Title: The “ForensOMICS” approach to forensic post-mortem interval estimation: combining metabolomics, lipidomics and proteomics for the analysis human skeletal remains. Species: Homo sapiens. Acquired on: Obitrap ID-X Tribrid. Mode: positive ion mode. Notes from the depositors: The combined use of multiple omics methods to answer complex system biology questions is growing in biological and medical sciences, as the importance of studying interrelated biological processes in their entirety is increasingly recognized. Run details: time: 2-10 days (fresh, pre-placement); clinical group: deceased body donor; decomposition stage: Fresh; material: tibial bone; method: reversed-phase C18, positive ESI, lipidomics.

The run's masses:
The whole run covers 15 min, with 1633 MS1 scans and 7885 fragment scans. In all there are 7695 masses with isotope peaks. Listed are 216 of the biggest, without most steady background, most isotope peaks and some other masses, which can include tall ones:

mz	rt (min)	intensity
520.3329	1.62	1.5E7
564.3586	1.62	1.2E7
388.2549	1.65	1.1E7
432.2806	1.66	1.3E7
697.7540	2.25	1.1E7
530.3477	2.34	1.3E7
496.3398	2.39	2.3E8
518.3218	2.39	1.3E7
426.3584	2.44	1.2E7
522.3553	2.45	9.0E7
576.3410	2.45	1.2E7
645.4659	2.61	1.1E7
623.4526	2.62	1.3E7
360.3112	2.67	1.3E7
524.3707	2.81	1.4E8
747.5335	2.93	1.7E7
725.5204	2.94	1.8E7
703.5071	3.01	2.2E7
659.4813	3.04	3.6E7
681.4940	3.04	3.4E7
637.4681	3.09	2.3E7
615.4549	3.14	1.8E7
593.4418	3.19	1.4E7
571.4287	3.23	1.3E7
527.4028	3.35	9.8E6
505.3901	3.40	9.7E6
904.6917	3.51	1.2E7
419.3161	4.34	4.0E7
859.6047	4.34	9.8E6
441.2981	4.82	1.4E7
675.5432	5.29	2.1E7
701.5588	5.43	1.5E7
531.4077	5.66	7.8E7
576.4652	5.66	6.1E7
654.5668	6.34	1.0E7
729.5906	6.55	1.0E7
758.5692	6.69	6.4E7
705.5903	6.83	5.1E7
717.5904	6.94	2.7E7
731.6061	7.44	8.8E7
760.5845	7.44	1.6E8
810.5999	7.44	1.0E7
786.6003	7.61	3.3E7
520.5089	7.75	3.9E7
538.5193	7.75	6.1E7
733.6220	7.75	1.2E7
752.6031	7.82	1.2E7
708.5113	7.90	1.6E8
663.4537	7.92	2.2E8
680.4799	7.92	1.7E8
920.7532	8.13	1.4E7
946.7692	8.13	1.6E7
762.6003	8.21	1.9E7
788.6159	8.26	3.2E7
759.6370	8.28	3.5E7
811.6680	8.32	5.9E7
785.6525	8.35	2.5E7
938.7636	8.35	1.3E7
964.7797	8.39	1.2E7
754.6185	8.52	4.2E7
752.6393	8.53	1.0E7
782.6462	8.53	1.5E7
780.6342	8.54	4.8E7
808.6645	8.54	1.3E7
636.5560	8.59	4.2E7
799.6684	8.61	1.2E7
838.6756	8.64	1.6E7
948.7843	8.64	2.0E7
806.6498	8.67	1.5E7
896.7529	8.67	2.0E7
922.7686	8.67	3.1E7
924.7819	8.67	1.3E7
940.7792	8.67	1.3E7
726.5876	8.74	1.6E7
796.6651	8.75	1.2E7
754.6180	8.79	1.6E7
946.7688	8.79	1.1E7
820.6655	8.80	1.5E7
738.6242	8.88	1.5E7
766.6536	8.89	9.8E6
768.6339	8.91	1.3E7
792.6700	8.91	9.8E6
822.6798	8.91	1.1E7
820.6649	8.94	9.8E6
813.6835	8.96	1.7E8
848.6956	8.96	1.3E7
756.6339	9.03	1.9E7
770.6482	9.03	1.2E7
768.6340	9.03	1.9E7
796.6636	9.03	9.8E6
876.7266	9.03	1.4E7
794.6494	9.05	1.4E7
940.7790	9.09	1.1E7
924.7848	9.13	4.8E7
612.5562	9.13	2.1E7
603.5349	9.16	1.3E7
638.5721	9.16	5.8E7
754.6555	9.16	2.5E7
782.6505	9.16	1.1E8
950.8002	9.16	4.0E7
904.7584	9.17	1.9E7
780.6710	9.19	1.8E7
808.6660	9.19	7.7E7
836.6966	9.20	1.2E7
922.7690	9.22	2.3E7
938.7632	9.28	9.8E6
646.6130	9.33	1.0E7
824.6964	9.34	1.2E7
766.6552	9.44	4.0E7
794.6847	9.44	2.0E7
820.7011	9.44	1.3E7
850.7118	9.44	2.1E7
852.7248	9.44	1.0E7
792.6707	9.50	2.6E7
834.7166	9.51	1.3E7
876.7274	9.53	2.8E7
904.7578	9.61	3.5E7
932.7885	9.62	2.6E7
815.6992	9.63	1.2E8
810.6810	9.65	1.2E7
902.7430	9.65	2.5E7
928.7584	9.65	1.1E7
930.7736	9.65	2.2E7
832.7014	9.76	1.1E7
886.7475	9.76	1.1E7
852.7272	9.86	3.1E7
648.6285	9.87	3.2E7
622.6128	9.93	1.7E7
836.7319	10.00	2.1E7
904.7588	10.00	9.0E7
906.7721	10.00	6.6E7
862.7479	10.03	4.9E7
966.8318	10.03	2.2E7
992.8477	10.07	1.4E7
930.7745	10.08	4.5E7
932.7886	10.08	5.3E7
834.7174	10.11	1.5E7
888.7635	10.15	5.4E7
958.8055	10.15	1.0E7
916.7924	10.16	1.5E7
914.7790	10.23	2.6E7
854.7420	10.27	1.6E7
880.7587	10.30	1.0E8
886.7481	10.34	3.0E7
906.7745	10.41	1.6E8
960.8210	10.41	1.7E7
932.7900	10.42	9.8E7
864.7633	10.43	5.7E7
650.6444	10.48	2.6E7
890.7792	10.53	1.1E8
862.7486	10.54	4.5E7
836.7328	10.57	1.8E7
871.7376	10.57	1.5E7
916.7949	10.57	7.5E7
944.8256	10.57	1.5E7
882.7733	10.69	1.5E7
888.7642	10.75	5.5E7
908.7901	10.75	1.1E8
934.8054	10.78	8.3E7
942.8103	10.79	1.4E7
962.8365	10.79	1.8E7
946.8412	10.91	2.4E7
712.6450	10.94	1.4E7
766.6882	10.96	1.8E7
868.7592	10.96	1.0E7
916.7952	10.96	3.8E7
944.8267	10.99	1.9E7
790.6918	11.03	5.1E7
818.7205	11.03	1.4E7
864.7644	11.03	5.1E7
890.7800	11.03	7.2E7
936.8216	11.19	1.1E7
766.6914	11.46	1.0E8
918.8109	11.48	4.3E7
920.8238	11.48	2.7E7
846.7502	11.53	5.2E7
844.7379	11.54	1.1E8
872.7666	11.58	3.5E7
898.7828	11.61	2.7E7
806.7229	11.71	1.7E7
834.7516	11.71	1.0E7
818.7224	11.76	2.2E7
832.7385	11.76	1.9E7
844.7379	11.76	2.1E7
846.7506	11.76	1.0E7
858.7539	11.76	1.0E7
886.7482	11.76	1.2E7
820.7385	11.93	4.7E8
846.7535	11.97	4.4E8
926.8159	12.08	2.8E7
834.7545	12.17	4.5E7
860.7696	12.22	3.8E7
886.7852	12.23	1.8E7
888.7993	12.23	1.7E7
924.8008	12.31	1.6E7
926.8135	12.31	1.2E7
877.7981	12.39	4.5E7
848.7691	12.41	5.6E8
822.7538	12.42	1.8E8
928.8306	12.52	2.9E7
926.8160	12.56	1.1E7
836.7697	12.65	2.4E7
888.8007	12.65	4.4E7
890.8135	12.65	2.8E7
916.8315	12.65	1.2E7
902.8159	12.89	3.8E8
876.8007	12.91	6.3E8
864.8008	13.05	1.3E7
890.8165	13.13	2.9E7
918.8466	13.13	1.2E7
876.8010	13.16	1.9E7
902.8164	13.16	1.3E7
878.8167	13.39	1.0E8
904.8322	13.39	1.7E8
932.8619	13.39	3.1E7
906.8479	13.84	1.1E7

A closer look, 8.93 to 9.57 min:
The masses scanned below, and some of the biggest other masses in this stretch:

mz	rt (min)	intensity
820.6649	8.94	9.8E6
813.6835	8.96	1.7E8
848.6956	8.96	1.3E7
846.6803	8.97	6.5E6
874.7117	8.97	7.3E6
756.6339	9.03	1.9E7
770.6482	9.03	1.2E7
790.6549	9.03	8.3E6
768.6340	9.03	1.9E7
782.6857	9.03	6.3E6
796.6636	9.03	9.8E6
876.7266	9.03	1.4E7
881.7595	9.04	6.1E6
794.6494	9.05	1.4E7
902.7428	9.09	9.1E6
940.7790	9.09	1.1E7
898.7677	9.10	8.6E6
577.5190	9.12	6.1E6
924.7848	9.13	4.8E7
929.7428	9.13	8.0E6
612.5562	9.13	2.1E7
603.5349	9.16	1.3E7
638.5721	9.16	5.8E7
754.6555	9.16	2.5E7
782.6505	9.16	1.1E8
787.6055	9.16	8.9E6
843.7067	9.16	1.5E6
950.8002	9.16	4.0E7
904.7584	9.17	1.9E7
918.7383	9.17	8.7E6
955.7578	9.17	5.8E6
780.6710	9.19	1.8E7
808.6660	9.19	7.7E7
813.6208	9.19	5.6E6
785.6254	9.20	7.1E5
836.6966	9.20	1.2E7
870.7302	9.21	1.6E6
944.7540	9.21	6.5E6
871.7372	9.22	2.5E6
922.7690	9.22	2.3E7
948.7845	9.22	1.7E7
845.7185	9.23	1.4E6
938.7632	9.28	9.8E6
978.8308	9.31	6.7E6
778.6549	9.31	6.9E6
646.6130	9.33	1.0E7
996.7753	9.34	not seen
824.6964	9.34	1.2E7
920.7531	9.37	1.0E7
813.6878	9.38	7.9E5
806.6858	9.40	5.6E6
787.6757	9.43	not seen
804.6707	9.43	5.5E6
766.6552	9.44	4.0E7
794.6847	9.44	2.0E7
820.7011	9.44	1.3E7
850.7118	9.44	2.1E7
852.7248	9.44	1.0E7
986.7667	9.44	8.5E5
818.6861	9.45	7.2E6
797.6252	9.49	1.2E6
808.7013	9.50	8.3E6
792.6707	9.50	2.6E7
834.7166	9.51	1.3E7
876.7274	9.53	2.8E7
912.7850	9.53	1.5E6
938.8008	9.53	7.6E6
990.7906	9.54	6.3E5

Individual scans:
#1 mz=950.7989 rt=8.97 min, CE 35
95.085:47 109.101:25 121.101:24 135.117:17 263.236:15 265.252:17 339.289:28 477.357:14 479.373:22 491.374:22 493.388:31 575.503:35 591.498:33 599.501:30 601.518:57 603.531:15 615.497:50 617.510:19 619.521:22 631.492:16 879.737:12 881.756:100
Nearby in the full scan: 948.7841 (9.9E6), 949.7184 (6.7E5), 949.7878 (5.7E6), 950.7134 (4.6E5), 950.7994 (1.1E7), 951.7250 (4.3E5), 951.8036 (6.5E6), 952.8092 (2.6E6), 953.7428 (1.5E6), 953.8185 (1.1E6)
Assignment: Ion formula probably C57H108NO9+. This scan alone may not settle the call.
Peak assignments:
601.518 C39H69O4+
591.498 C37H67O5+
575.503 C37H67O4+
493.388 C30H53O5+
491.374 C33H49NO2+•
479.373 C29H51O5+
477.357 C29H49O5+
339.289 C21H39O3+
265.252 C18H33O+
263.236 C18H31O+
135.117 C10H15+
121.101 C9H13+
109.101 C8H13+
95.085 C7H11+

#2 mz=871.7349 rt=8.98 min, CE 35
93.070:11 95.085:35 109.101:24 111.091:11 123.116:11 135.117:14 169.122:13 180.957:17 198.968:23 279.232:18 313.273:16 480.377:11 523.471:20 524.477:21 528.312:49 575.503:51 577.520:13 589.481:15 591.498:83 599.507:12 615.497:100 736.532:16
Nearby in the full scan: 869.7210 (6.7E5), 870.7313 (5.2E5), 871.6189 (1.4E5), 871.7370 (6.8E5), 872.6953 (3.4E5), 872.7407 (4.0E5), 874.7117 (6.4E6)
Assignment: Ion formula probably C53H100NaO7+. This spectrum alone may not be enough to confirm it.
Peak assignments:
591.498 C37H67O5+
577.520 C37H69O4+
575.503 C37H67O4+
523.471 C33H63O4+
313.273 C19H37O3+
279.232 C18H31O2+
169.122 C10H17O2+
135.117 C10H15+
123.116 C9H15+
109.101 C8H13+
95.085 C7H11+
93.070 C7H9+

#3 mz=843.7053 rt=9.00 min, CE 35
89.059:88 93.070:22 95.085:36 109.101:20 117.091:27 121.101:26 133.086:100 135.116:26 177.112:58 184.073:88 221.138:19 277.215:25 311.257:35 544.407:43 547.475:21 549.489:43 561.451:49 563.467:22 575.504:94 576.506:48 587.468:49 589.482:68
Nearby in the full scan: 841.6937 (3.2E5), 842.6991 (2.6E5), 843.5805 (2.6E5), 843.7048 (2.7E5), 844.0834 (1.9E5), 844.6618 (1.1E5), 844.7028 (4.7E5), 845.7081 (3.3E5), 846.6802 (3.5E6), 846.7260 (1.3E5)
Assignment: By mass alone: 135.116 C10H15+, 133.086 C6H13O3+, 121.101 C9H13+, 117.091 C6H13O2+, 109.101 C8H13+, 95.085 C7H11+, 93.070 C7H9+, 89.059 C4H9O2+. The spectrum may be mixed.

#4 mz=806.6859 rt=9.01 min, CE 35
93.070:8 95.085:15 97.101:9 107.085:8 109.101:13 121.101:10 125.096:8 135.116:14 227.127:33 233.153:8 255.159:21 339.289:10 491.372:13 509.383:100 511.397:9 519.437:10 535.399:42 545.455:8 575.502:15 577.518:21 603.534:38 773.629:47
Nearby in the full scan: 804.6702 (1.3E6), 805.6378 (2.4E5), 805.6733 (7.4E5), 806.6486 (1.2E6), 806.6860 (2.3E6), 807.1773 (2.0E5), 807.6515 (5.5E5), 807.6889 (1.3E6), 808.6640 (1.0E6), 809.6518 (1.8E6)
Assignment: By mass alone: 135.116 C10H15+, 125.096 C8H13O+, 121.101 C9H13+, 109.101 C8H13+, 107.085 C8H11+, 97.101 C7H13+, 95.085 C7H11+, 93.070 C7H9+.

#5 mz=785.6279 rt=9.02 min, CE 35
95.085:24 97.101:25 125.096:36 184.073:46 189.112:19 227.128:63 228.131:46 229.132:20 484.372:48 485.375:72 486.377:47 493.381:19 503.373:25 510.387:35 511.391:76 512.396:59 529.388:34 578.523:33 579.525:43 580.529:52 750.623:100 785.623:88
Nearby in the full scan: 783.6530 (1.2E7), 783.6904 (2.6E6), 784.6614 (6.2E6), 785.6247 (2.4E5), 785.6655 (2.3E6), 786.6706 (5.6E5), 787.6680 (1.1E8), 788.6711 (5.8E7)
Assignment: By mass alone: 125.096 C8H13O+, 97.101 C7H13+, 95.085 C7H11+. The spectrum may be mixed.

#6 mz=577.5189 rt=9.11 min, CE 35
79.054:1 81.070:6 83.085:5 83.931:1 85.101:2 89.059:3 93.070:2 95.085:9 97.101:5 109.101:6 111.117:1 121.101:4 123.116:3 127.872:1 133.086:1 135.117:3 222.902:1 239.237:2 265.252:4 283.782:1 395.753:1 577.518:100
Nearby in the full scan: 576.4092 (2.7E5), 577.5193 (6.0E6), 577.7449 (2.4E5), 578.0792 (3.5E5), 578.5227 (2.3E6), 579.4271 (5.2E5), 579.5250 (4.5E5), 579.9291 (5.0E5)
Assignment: C37H69O4+; most likely C37H70O5 as [M+H-H2O]+. No structure assigned. Class: Glycerolipids.
Peak assignments:
577.518 C37H69O4+ precursor
265.252 C18H33O+
239.237 C16H31O+
135.117 C10H15+
123.116 C9H15+
121.101 C9H13+
111.117 C8H15+
109.101 C8H13+
97.101 C7H13+
95.085 C7H11+
93.070 C7H9+
85.101 C6H13+
83.085 C6H11+
81.070 C6H9+
79.054 C6H7+

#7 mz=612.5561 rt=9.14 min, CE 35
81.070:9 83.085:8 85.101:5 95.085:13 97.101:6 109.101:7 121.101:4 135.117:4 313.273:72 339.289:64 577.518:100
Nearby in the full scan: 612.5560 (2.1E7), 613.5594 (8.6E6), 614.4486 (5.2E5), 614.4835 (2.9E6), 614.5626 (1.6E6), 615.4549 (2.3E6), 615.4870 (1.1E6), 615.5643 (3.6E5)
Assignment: Appears at about the same time as scan 6, and together they fit one molecule, C37H70O5, as [M+H-H2O]+ there and [M+NH4]+ here. Lipid: DG 16:0_18:1 (C37H70O5, [M+NH4]+). Double-bond positions are not determined.
Peak assignments:
577.518 C37H69O4+
339.289 C21H39O3+
313.273 C19H37O3+
135.117 C10H15+
121.101 C9H13+
109.101 C8H13+
97.101 C7H13+
95.085 C7H11+
85.101 C6H13+
83.085 C6H11+
81.070 C6H9+

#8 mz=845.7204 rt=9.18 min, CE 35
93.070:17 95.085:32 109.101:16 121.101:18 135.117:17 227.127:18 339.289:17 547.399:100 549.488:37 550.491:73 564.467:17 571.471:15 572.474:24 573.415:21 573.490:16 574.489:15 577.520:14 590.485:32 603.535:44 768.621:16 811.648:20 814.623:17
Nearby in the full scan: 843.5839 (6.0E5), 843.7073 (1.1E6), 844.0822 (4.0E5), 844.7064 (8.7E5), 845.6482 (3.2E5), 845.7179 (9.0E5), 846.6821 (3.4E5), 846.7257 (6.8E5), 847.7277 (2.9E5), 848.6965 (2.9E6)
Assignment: Ion formula probably C48H97N2O9+. This spectrum alone may not be enough to confirm it.

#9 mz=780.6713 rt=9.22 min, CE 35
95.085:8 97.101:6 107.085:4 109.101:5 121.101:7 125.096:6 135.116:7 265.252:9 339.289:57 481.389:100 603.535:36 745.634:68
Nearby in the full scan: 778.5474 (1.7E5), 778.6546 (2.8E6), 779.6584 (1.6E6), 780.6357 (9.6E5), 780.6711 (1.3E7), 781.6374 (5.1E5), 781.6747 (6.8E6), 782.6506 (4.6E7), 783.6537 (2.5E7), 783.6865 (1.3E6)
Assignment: C47H90NO7+; most likely C47H86O7 as [M+NH4]+. No structure assigned. Class: Glycerolipids.
Peak assignments:
745.634 C47H85O6+
603.535 C39H71O4+
481.389 C29H53O5+
339.289 C21H39O3+
265.252 C18H33O+
135.116 C10H15+
125.096 C8H13O+
121.101 C9H13+
109.101 C8H13+
107.085 C8H11+
97.101 C7H13+
95.085 C7H11+

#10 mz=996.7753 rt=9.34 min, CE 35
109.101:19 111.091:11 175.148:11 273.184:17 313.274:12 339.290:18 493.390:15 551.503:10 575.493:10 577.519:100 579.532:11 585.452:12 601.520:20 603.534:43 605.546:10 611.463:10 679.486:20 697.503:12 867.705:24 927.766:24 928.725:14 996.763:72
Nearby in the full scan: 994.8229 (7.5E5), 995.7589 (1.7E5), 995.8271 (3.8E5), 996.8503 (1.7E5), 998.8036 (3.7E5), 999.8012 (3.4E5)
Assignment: By mass alone: 111.091 C6H11N2+, 109.101 C8H13+.

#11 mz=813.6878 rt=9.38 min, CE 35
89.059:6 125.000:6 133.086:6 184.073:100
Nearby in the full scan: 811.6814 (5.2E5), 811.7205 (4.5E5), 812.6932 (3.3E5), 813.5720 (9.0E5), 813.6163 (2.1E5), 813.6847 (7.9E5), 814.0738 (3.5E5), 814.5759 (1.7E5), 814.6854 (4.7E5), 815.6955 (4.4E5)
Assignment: Lipid SM 42:2;O2 (C47H93N2O6P, [M+H]+); chains and positions are not fixed.
Peak assignments:
184.073 C5H15NO4P+
125.000 C2H6O4P+

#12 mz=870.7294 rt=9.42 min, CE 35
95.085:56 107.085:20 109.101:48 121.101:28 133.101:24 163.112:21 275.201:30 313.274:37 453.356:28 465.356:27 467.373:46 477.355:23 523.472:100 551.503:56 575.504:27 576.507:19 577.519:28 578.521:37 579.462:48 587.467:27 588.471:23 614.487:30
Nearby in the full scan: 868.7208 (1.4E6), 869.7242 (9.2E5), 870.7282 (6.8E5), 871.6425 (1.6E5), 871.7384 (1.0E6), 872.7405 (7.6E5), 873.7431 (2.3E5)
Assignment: By mass alone: 163.112 C11H15O+, 133.101 C10H13+, 121.101 C9H13+, 109.101 C8H13+, 107.085 C8H11+, 95.085 C7H11+.

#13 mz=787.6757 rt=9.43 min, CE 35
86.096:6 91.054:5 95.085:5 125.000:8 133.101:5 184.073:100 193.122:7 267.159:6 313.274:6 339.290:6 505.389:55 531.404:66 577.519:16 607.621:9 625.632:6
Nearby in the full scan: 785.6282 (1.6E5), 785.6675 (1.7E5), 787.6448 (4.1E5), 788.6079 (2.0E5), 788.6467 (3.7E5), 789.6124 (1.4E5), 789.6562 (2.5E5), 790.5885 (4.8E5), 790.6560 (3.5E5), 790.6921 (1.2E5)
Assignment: By mass alone: 95.085 C7H11+, 91.054 C7H7+, 86.096 C5H12N+.

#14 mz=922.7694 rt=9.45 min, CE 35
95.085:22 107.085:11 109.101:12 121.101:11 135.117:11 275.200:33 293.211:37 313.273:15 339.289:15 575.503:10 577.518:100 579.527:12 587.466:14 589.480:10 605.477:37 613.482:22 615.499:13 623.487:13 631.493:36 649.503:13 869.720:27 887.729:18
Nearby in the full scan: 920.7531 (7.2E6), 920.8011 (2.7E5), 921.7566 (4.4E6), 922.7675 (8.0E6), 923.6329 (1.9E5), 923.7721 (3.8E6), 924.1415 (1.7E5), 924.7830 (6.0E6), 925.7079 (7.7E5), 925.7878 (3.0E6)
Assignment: C55H104NO9+; most likely C55H100O9 as [M+NH4]+. No structure assigned. Class: Glycerolipids.
Peak assignments:
887.729 C55H99O8+
869.720 C55H97O7+
649.503 C39H69O7+
623.487 C37H67O7+
605.477 C37H65O6+
589.480 C37H65O5+
577.518 C37H69O4+
575.503 C37H67O4+
339.289 C21H39O3+
313.273 C19H37O3+
293.211 C18H29O3+
275.200 C18H27O2+
135.117 C10H15+
121.101 C9H13+
109.101 C8H13+
107.085 C8H11+
95.085 C7H11+

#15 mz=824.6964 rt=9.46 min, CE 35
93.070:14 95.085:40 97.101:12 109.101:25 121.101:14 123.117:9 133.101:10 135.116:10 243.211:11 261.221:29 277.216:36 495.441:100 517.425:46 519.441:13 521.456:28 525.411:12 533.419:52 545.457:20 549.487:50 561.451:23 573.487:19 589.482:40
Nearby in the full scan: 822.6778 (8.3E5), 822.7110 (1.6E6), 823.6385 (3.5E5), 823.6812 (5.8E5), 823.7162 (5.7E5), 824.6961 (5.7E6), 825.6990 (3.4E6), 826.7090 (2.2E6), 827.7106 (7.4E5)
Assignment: Ion formula probably C49H94NO8+.
Peak assignments:
549.487 C35H65O4+
521.456 C33H61O4+
519.441 C33H59O4+
495.441 C31H59O4+
277.216 C18H29O2+
261.221 C18H29O+
243.211 C18H27+
135.116 C10H15+
133.101 C10H13+
123.117 C9H15+
121.101 C9H13+
109.101 C8H13+
97.101 C7H13+
95.085 C7H11+
93.070 C7H9+

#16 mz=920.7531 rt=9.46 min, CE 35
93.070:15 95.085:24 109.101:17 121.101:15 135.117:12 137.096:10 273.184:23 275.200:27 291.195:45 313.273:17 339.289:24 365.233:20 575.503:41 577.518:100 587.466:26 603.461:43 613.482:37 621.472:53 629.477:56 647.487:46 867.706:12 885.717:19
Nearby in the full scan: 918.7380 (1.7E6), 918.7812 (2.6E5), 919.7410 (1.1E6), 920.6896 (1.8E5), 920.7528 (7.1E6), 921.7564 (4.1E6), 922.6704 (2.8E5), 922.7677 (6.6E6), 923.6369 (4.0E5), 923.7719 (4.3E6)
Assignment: C55H102NO9+; most likely C55H98O9 as [M+NH4]+. No structure assigned. Class: Glycerolipids.
Peak assignments:
885.717 C55H97O8+
867.706 C55H95O7+
647.487 C39H67O7+
621.472 C37H65O7+
603.461 C37H63O6+
587.466 C37H63O5+
577.518 C37H69O4+
575.503 C37H67O4+
365.233 C21H33O5+
339.289 C21H39O3+
313.273 C19H37O3+
291.195 C18H27O3+
275.200 C18H27O2+
273.184 C18H25O2+
137.096 C9H13O+
135.117 C10H15+
121.101 C9H13+
109.101 C8H13+
95.085 C7H11+
93.070 C7H9+

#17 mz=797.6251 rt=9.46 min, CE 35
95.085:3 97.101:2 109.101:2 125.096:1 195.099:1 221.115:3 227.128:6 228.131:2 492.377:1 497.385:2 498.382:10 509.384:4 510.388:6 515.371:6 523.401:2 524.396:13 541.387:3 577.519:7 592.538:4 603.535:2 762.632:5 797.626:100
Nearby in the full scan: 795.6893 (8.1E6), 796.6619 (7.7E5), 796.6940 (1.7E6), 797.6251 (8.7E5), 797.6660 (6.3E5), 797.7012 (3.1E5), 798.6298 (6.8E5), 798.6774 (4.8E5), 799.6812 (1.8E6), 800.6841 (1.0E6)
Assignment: Ion formula probably C48H86NaO7+. The spectrum may be mixed.
Peak assignments:
797.626 C48H86NaO7+ precursor
603.535 C39H71O4+
577.519 C37H69O4+
541.387 C32H54NaO5+
509.384 C30H53O6+
227.128 C12H19O4+
221.115 C11H18NaO3+
195.099 C9H16NaO3+
125.096 C8H13O+
109.101 C8H13+
97.101 C7H13+
95.085 C7H11+

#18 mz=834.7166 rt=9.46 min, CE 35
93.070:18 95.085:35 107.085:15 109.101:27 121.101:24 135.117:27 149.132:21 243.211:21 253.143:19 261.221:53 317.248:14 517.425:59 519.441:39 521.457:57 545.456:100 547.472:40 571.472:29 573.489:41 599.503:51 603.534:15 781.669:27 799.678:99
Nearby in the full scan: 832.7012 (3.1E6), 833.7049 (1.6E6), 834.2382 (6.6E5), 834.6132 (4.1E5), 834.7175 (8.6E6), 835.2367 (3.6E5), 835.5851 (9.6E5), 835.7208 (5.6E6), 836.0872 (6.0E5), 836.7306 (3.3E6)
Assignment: Ion formula probably C51H96NO7+.
Peak assignments:
799.678 C51H91O6+
781.669 C51H89O5+
603.534 C39H71O4+
573.489 C37H65O4+
547.472 C35H63O4+
545.456 C35H61O4+
521.457 C33H61O4+
519.441 C33H59O4+
517.425 C33H57O4+
317.248 C21H33O2+
261.221 C18H29O+
253.143 C14H21O4+
243.211 C18H27+
149.132 C11H17+
135.117 C10H15+
121.101 C9H13+
109.101 C8H13+
107.085 C8H11+
95.085 C7H11+
93.070 C7H9+

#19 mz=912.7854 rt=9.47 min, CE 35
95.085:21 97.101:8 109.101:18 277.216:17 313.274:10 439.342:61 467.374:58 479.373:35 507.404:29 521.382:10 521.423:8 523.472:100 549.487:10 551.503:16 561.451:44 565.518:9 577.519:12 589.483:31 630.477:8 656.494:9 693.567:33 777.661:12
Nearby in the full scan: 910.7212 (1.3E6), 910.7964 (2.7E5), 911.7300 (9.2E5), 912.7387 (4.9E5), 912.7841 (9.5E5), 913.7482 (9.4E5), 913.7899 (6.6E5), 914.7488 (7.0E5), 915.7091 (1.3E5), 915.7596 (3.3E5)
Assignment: By mass alone: 109.101 C8H13+, 97.101 C7H13+, 95.085 C7H11+.

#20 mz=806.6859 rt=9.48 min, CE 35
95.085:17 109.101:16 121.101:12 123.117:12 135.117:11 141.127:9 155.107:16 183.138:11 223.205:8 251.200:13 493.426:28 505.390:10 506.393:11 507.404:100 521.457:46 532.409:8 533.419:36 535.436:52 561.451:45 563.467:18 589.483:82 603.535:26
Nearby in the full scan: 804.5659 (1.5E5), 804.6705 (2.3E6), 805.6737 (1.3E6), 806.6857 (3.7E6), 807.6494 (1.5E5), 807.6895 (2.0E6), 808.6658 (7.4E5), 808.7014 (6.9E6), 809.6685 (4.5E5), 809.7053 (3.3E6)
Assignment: Ion formula probably C49H92NO7+. Another ion of the same compound would help confirm this.
Peak assignments:
603.535 C39H71O4+
589.483 C37H65O5+
563.467 C35H63O5+
561.451 C35H61O5+
535.436 C33H59O5+
533.419 C33H57O5+
521.457 C33H61O4+
507.404 C31H55O5+
493.426 C31H57O4+
251.200 C16H27O2+
223.205 C15H27O+
183.138 C11H19O2+
155.107 C9H15O2+
141.127 C9H17O+
135.117 C10H15+
123.117 C9H15+
121.101 C9H13+
109.101 C8H13+
95.085 C7H11+

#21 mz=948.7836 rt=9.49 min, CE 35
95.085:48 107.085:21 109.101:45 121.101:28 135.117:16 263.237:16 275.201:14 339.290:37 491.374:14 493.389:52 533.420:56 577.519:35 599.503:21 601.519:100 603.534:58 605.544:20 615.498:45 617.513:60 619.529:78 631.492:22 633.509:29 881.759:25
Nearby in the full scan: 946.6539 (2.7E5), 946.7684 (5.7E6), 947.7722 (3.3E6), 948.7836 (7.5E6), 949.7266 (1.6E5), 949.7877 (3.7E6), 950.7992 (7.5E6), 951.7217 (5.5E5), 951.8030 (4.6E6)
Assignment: By mass alone: 135.117 C10H15+, 121.101 C9H13+, 109.101 C8H13+, 107.085 C8H11+, 95.085 C7H11+.

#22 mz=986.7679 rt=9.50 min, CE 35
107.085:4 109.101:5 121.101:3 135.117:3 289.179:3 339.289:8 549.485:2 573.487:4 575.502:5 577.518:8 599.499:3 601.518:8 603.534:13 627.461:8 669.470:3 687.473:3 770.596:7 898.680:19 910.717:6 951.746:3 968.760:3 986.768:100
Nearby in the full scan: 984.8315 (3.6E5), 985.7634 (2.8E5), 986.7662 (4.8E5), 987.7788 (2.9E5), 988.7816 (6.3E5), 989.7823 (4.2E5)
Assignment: By mass alone: 135.117 C10H15+, 121.101 C9H13+, 109.101 C8H13+, 107.085 C8H11+.

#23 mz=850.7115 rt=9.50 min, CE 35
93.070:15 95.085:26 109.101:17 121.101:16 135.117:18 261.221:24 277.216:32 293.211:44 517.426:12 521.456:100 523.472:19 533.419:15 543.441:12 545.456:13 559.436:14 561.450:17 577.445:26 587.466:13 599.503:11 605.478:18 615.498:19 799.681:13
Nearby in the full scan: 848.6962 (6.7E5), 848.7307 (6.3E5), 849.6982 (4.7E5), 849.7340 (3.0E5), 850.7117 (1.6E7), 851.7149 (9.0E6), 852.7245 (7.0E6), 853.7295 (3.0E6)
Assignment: Ion formula probably C51H96NO8+.
Peak assignments:
605.478 C37H65O6+
577.445 C35H61O6+
561.450 C35H61O5+
545.456 C35H61O4+
533.419 C33H57O5+
523.472 C33H63O4+
521.456 C33H61O4+
517.426 C33H57O4+
293.211 C18H29O3+
277.216 C18H29O2+
261.221 C18H29O+
135.117 C10H15+
121.101 C9H13+
109.101 C8H13+
95.085 C7H11+
93.070 C7H9+

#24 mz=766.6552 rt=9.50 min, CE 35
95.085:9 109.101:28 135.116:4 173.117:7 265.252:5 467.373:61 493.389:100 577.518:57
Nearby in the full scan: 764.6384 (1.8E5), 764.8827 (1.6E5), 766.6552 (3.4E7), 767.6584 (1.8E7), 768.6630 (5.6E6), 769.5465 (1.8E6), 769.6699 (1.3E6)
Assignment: Ion formula probably C46H88NO7+.
Peak assignments:
577.518 C37H69O4+
493.389 C30H53O5+
467.373 C28H51O5+
265.252 C18H33O+
173.117 C9H17O3+
135.116 C10H15+
109.101 C8H13+
95.085 C7H11+

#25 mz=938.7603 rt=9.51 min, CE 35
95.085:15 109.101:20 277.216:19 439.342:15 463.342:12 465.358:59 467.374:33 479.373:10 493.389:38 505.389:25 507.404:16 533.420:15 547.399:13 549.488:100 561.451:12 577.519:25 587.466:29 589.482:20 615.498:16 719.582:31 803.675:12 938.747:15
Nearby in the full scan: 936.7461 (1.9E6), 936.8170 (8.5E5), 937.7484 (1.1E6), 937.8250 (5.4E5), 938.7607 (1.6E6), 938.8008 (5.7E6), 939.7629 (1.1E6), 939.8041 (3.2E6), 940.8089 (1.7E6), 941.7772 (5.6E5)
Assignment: By mass alone: 109.101 C8H13+, 95.085 C7H11+. The spectrum may be mixed.

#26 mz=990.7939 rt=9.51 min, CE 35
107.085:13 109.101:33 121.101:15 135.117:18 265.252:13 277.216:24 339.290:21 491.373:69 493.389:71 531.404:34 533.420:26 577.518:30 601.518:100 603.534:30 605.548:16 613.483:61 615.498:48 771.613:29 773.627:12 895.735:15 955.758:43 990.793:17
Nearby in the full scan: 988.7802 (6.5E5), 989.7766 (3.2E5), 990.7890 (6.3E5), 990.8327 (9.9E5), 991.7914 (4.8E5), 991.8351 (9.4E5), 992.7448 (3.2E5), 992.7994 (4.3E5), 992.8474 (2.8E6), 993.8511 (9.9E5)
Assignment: By mass alone: 135.117 C10H15+, 121.101 C9H13+, 109.101 C8H13+, 107.085 C8H11+. The spectrum may be mixed.

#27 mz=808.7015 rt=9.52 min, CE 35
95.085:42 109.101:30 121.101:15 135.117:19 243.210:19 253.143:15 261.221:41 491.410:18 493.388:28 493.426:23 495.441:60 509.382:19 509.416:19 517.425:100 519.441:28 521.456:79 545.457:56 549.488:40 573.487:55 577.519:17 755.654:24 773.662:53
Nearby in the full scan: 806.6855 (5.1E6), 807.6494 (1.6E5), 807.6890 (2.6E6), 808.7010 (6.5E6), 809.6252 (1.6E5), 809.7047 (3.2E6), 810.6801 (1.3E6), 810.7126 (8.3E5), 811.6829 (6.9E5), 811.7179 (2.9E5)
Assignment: Ion formula probably C49H94NO7+.
Peak assignments:
773.662 C49H89O6+
755.654 C49H87O5+
577.519 C37H69O4+
549.488 C35H65O4+
521.456 C33H61O4+
519.441 C33H59O4+
509.382 C30H53O6+
495.441 C31H59O4+
493.388 C30H53O5+
491.410 C31H55O4+
261.221 C18H29O+
253.143 C14H21O4+
243.210 C18H27+
135.117 C10H15+
121.101 C9H13+
109.101 C8H13+
95.085 C7H11+

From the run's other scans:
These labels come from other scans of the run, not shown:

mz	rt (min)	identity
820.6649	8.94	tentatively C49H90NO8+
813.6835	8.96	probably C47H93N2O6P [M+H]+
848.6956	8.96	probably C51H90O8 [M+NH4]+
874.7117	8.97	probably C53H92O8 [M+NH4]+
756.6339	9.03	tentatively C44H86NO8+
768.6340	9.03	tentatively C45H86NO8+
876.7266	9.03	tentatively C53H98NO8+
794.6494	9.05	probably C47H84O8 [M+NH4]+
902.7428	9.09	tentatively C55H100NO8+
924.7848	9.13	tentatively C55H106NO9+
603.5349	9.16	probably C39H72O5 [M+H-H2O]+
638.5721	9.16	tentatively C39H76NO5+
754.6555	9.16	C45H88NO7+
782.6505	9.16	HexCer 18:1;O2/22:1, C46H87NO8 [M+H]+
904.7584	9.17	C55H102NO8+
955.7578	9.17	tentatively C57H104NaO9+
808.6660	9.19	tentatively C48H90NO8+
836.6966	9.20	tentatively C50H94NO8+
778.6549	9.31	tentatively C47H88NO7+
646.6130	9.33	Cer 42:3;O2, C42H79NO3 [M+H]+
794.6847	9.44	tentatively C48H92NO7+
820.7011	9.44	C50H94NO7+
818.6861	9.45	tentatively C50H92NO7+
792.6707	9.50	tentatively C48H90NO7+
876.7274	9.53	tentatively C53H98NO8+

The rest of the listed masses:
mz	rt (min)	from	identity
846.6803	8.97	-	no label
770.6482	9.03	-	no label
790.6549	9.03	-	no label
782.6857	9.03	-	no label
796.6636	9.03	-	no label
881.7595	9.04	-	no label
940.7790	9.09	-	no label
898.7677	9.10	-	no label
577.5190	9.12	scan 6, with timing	probably [M+H-H2O]+ of the molecule that gives 612.5562 (DG 16:0_18:1)
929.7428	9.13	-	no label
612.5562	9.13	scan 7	DG 16:0_18:1, C37H70O5 [M+NH4]+
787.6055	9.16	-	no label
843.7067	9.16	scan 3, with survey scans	probably an isotope peak of 842.7010
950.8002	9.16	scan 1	tentatively C57H108NO9+
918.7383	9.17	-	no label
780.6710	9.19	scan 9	probably C47H86O7 [M+NH4]+
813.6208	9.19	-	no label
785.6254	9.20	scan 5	no label
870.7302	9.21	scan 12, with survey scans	probably an isotope peak of 868.7219
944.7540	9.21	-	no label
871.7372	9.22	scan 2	tentatively C53H100NaO7+
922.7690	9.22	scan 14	probably C55H100O9 [M+NH4]+
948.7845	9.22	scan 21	no label
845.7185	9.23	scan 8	tentatively C48H97N2O9+
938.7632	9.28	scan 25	no label
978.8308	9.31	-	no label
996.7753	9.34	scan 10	no label
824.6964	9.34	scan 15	tentatively C49H94NO8+
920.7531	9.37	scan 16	probably C55H98O9 [M+NH4]+
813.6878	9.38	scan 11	SM 42:2;O2, C47H93N2O6P [M+H]+
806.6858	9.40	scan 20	tentatively C49H92NO7+
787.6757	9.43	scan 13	no label
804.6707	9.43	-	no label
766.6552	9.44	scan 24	tentatively C46H88NO7+
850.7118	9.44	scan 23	tentatively C51H96NO8+
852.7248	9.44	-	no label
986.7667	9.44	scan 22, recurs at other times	no label (perhaps background, or a peak's tail)
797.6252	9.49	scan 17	tentatively C48H86NaO7+ (the spectrum may be mixed)
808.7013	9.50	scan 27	tentatively C49H94NO7+
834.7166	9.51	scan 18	tentatively C51H96NO7+
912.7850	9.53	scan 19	no label
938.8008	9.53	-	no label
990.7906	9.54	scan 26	no label

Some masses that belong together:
- At 9.13 min, 2 masses probably come from one molecule, DG 16:0_18:1 (C37H70O5): 612.5562 [M+NH4]+ and 577.5190 [M+H-H2O]+.